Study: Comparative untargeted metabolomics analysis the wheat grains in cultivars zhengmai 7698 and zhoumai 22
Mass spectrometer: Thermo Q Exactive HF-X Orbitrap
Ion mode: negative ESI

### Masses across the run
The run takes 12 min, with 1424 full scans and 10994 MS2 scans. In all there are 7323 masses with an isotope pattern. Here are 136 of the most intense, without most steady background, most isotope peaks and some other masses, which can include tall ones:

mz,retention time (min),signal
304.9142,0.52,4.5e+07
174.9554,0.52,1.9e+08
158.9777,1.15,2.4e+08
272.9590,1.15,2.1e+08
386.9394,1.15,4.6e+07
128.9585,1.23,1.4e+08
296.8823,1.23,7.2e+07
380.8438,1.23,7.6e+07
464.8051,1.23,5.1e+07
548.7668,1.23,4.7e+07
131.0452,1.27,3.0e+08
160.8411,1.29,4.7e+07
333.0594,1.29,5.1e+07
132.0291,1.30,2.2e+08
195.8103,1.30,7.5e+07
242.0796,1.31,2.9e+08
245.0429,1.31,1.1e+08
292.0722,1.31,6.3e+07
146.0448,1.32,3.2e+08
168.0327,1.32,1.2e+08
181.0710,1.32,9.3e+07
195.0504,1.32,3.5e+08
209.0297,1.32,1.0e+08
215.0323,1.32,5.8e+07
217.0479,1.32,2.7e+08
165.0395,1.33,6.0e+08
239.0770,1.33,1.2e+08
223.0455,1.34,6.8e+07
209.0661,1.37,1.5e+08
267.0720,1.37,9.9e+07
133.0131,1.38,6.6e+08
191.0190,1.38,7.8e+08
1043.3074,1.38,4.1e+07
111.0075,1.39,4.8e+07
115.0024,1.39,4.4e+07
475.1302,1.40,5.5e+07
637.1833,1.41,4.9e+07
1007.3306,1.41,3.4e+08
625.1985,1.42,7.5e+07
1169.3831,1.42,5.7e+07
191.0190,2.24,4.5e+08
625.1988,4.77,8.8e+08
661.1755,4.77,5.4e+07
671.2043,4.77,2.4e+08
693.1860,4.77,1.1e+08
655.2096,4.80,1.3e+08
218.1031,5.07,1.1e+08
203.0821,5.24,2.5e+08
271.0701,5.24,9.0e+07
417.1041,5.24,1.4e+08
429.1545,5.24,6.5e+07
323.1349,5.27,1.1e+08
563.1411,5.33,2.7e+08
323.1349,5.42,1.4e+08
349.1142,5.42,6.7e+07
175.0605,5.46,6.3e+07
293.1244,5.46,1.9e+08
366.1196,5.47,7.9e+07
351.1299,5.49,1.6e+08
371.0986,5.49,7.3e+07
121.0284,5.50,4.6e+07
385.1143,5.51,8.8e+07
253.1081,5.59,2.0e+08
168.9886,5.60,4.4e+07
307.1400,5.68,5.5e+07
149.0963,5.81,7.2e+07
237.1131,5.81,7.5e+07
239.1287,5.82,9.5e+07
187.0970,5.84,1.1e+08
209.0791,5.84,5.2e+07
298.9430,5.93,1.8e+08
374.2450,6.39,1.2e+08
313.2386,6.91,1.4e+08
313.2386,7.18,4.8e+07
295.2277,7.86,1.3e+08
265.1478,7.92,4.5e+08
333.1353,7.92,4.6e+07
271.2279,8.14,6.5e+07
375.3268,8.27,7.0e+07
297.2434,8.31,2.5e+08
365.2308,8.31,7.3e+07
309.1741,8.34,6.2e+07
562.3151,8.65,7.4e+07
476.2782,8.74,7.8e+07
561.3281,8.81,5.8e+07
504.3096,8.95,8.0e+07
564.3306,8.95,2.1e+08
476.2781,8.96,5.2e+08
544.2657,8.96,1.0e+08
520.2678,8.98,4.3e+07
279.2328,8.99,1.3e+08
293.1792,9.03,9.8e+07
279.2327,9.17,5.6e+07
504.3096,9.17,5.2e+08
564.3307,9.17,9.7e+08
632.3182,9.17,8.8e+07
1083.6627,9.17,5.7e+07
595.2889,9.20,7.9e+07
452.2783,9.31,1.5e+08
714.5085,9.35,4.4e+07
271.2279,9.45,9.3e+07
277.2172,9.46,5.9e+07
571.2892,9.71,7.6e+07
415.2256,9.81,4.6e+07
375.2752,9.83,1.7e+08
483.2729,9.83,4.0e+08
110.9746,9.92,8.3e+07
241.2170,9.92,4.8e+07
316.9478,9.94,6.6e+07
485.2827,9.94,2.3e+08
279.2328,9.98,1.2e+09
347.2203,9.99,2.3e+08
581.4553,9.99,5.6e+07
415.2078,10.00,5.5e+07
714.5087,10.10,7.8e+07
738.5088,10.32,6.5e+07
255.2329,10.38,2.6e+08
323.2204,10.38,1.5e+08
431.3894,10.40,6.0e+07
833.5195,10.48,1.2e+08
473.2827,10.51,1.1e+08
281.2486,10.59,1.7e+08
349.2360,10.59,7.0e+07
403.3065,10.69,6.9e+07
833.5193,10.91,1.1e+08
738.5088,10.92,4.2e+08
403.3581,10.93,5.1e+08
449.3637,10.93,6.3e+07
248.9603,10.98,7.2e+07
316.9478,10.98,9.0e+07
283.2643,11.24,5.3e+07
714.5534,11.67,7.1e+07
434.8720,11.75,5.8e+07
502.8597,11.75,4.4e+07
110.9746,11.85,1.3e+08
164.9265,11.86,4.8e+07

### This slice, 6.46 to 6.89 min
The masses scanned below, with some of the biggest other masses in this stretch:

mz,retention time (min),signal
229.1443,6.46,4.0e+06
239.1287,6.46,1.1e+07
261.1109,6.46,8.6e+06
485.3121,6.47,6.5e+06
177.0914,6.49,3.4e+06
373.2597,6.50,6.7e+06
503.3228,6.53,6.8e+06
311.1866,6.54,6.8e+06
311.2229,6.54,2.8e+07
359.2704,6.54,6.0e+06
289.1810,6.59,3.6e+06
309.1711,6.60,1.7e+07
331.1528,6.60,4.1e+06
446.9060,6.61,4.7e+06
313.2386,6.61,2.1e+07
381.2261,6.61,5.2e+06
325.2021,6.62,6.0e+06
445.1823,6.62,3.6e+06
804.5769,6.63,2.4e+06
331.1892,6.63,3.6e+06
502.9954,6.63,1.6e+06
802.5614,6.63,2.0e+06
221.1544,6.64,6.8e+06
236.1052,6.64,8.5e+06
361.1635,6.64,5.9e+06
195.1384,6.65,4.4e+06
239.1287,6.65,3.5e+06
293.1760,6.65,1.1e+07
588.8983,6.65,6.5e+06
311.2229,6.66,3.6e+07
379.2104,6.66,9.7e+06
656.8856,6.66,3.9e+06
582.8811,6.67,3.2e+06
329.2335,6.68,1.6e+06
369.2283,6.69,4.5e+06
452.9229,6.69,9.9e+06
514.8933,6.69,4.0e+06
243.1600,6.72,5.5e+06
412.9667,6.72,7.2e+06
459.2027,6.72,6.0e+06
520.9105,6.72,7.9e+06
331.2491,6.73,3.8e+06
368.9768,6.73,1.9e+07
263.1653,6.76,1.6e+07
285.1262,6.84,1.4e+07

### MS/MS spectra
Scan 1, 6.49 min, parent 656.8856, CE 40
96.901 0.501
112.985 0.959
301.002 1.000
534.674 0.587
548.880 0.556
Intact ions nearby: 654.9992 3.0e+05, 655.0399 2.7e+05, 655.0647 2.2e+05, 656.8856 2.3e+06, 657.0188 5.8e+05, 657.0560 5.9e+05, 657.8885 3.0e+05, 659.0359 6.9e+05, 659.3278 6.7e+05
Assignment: Likely inorganic or metal-containing ion.

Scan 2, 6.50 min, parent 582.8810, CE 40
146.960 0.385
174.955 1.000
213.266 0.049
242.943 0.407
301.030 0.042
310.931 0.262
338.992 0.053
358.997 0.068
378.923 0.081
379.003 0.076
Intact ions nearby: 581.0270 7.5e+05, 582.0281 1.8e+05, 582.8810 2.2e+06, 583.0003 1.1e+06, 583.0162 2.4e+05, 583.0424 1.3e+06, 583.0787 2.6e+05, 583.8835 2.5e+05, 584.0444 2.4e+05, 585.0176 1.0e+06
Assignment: Likely inorganic or metal-containing ion. The spectrum may be mixed.

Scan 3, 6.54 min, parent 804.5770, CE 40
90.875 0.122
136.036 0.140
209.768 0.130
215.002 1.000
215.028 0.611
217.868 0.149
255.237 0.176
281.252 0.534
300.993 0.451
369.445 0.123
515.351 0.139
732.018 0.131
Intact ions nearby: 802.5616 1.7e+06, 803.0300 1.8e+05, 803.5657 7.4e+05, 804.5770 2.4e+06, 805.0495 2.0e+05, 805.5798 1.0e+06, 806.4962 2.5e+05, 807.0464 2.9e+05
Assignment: Ion formula C43H83NO10P-; adduct and structure open. Some main peaks are unassigned, so the spectrum may be mixed.

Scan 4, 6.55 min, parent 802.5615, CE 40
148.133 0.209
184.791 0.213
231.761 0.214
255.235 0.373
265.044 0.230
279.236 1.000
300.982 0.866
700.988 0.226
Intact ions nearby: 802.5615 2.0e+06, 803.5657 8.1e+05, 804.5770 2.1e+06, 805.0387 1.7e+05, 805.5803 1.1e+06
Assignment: Ion formula probably C43H81NO10P-.

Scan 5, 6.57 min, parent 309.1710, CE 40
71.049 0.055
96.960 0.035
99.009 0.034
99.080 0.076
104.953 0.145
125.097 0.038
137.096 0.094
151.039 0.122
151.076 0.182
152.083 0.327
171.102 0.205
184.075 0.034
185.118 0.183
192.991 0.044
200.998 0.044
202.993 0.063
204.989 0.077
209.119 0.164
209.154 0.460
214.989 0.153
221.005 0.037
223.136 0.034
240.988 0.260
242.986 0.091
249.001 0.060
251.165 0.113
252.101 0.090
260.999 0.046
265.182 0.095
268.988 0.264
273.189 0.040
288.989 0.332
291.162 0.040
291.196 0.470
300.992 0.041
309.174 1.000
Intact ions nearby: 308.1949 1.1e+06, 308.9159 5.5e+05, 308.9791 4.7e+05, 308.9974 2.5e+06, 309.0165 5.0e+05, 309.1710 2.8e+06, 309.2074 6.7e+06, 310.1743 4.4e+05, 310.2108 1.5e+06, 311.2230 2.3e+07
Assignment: No confident match or formula. The spectrum may be mixed.

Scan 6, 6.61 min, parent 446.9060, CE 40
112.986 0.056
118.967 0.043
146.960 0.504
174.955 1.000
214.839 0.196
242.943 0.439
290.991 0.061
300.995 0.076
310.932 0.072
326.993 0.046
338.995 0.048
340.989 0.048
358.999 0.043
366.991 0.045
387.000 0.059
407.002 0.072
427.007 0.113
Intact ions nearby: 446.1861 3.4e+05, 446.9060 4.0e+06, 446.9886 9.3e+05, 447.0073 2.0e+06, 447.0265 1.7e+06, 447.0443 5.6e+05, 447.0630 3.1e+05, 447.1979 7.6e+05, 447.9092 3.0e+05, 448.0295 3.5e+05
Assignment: Likely inorganic or metal-containing ion. The spectrum may be mixed.

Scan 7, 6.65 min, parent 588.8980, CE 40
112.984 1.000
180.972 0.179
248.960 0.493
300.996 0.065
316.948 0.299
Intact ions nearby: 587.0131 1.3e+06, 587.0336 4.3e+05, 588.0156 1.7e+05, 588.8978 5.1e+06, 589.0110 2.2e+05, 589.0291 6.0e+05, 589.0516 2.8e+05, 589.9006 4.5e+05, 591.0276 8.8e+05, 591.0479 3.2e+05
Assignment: Likely inorganic or metal-containing ion.

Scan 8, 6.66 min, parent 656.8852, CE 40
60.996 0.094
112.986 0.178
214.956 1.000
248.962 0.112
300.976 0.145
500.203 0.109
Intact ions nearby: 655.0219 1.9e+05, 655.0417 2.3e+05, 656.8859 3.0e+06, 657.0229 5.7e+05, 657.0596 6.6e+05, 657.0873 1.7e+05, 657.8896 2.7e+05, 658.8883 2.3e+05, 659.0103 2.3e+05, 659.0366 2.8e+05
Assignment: Likely inorganic or metal-containing ion.

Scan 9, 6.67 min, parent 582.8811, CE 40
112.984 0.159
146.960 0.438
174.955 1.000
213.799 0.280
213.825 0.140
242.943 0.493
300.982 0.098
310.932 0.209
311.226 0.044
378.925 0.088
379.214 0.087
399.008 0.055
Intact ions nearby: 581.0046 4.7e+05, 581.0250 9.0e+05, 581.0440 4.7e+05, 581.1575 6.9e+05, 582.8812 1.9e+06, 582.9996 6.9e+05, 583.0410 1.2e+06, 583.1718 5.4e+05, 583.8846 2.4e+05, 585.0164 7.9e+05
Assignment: Likely inorganic or metal-containing ion. The spectrum may be mixed.

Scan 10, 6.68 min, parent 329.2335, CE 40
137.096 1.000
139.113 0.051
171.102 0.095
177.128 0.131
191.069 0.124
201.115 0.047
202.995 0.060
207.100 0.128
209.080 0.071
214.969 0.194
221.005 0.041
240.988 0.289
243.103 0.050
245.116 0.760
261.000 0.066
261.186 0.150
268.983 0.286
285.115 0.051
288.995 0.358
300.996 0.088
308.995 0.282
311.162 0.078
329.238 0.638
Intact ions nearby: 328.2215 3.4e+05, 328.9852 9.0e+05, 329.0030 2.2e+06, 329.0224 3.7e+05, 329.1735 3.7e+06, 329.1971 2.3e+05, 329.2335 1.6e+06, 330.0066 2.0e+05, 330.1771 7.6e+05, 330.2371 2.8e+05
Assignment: Ion formula probably C18H33O5-. The spectrum may be mixed.

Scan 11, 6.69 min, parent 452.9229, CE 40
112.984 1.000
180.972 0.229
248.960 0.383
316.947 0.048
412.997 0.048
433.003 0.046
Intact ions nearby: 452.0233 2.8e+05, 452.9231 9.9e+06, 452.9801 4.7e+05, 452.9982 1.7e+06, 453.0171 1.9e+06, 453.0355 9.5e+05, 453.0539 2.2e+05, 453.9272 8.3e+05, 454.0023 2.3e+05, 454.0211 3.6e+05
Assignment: Likely inorganic or metal-containing ion.

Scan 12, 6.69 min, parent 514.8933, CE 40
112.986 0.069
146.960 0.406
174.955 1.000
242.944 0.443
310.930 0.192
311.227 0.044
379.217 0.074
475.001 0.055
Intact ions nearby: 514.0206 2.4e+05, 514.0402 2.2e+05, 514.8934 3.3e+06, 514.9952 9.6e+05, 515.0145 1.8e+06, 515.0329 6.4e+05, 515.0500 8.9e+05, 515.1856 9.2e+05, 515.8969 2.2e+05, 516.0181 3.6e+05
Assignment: Likely inorganic or metal-containing ion. A better scan would help confirm this. The spectrum may be mixed.

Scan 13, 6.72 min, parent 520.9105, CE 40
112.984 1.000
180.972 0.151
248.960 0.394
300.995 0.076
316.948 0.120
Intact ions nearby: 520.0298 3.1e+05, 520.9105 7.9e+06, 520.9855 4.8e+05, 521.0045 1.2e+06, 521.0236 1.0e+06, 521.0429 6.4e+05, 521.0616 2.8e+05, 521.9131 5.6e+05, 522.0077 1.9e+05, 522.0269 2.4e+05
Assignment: Likely inorganic or metal-containing ion.

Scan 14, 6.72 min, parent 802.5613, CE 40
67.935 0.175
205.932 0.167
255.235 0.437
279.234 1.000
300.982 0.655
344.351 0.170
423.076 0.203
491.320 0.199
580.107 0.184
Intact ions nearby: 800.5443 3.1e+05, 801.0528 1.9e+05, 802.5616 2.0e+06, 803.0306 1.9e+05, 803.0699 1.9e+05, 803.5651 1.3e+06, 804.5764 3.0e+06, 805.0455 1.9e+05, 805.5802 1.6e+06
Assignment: Ion formula probably C43H81NO10P-.

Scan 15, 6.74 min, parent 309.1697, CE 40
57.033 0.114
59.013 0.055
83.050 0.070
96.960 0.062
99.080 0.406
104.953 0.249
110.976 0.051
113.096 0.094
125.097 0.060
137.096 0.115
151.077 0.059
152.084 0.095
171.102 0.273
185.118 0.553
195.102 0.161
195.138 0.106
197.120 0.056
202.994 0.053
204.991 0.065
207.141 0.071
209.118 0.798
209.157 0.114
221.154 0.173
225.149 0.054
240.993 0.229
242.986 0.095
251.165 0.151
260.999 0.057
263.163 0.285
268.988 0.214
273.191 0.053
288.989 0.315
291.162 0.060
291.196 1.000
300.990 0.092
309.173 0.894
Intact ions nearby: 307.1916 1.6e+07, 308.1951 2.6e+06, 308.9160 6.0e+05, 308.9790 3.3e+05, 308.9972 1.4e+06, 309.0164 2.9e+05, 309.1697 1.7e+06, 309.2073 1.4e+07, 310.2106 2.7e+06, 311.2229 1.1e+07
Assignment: Ion formula probably C17H25O5-. Another ion of the same compound would help confirm this. The spectrum may be mixed.

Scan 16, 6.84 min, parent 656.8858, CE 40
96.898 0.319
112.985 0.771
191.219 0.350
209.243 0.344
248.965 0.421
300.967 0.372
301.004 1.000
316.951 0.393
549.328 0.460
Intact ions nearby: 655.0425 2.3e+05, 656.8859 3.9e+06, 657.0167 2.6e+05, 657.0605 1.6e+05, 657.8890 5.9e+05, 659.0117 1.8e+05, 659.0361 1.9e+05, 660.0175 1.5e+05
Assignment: Likely inorganic or metal-containing ion.

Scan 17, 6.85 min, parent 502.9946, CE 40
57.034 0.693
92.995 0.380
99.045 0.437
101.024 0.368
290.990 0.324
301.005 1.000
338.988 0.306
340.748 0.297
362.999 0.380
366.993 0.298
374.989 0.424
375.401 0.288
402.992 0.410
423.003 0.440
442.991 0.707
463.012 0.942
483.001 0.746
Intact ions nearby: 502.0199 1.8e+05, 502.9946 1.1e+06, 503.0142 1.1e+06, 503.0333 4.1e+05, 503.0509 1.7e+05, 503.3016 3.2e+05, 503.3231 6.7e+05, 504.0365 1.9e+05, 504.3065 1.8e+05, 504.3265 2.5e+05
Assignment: Ion formula probably C15H11F7N2NaO4S2-. Another ion of the same compound would help confirm this. The spectrum may be mixed.
Peaks: 57.034 C3H5O-; 99.045 C5H7O2-; 101.024 C4H5O3-

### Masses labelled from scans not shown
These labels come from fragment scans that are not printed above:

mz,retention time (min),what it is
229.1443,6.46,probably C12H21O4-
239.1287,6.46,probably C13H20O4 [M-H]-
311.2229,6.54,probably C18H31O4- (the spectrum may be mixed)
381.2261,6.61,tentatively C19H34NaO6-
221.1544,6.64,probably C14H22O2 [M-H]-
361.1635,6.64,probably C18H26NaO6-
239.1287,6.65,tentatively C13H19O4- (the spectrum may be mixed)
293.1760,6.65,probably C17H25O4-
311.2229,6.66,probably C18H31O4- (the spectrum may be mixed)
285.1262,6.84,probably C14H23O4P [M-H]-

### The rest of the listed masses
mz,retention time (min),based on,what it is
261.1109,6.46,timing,probably [M+Na-2H]- of the molecule that gives 239.1287 (C13H20O4)
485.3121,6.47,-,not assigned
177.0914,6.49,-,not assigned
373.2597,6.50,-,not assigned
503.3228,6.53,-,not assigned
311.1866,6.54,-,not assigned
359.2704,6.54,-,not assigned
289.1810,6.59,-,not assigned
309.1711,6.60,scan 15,tentatively C17H25O5- (the spectrum may be mixed)
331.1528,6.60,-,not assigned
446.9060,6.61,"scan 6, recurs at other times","probably an inorganic or metal-containing ion (perhaps background, or a peak's tail)"
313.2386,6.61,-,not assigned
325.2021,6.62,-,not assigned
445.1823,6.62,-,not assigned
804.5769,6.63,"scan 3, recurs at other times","probably C43H83NO10P- (the spectrum may be mixed) (perhaps background, or a peak's tail)"
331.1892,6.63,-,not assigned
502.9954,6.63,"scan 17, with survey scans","probably an isotope peak of 500.9992, and not the ion that its scan alone suggests"
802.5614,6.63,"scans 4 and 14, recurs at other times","tentatively C43H81NO10P- (perhaps background, or a peak's tail)"
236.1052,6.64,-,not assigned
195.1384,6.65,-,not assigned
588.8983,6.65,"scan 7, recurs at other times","probably an inorganic or metal-containing ion (perhaps background, or a peak's tail)"
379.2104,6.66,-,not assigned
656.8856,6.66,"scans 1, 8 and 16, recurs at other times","probably an inorganic or metal-containing ion (perhaps background, or a peak's tail)"
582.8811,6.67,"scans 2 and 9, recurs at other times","probably an inorganic or metal-containing ion (perhaps background, or a peak's tail)"
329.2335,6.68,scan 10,tentatively C18H33O5- (the spectrum may be mixed)
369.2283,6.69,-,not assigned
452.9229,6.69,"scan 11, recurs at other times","probably an inorganic or metal-containing ion (perhaps background, or a peak's tail)"
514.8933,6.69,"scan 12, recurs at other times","probably an inorganic or metal-containing ion (perhaps background, or a peak's tail)"
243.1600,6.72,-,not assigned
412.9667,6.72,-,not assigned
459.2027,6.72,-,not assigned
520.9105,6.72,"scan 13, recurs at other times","probably an inorganic or metal-containing ion (perhaps background, or a peak's tail)"
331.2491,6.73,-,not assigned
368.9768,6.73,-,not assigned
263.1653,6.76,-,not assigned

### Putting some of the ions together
- At 6.46 min, 2 masses probably come from one molecule, C13H20O4: 239.1287 [M-H]- and 261.1109 [M+Na-2H]-.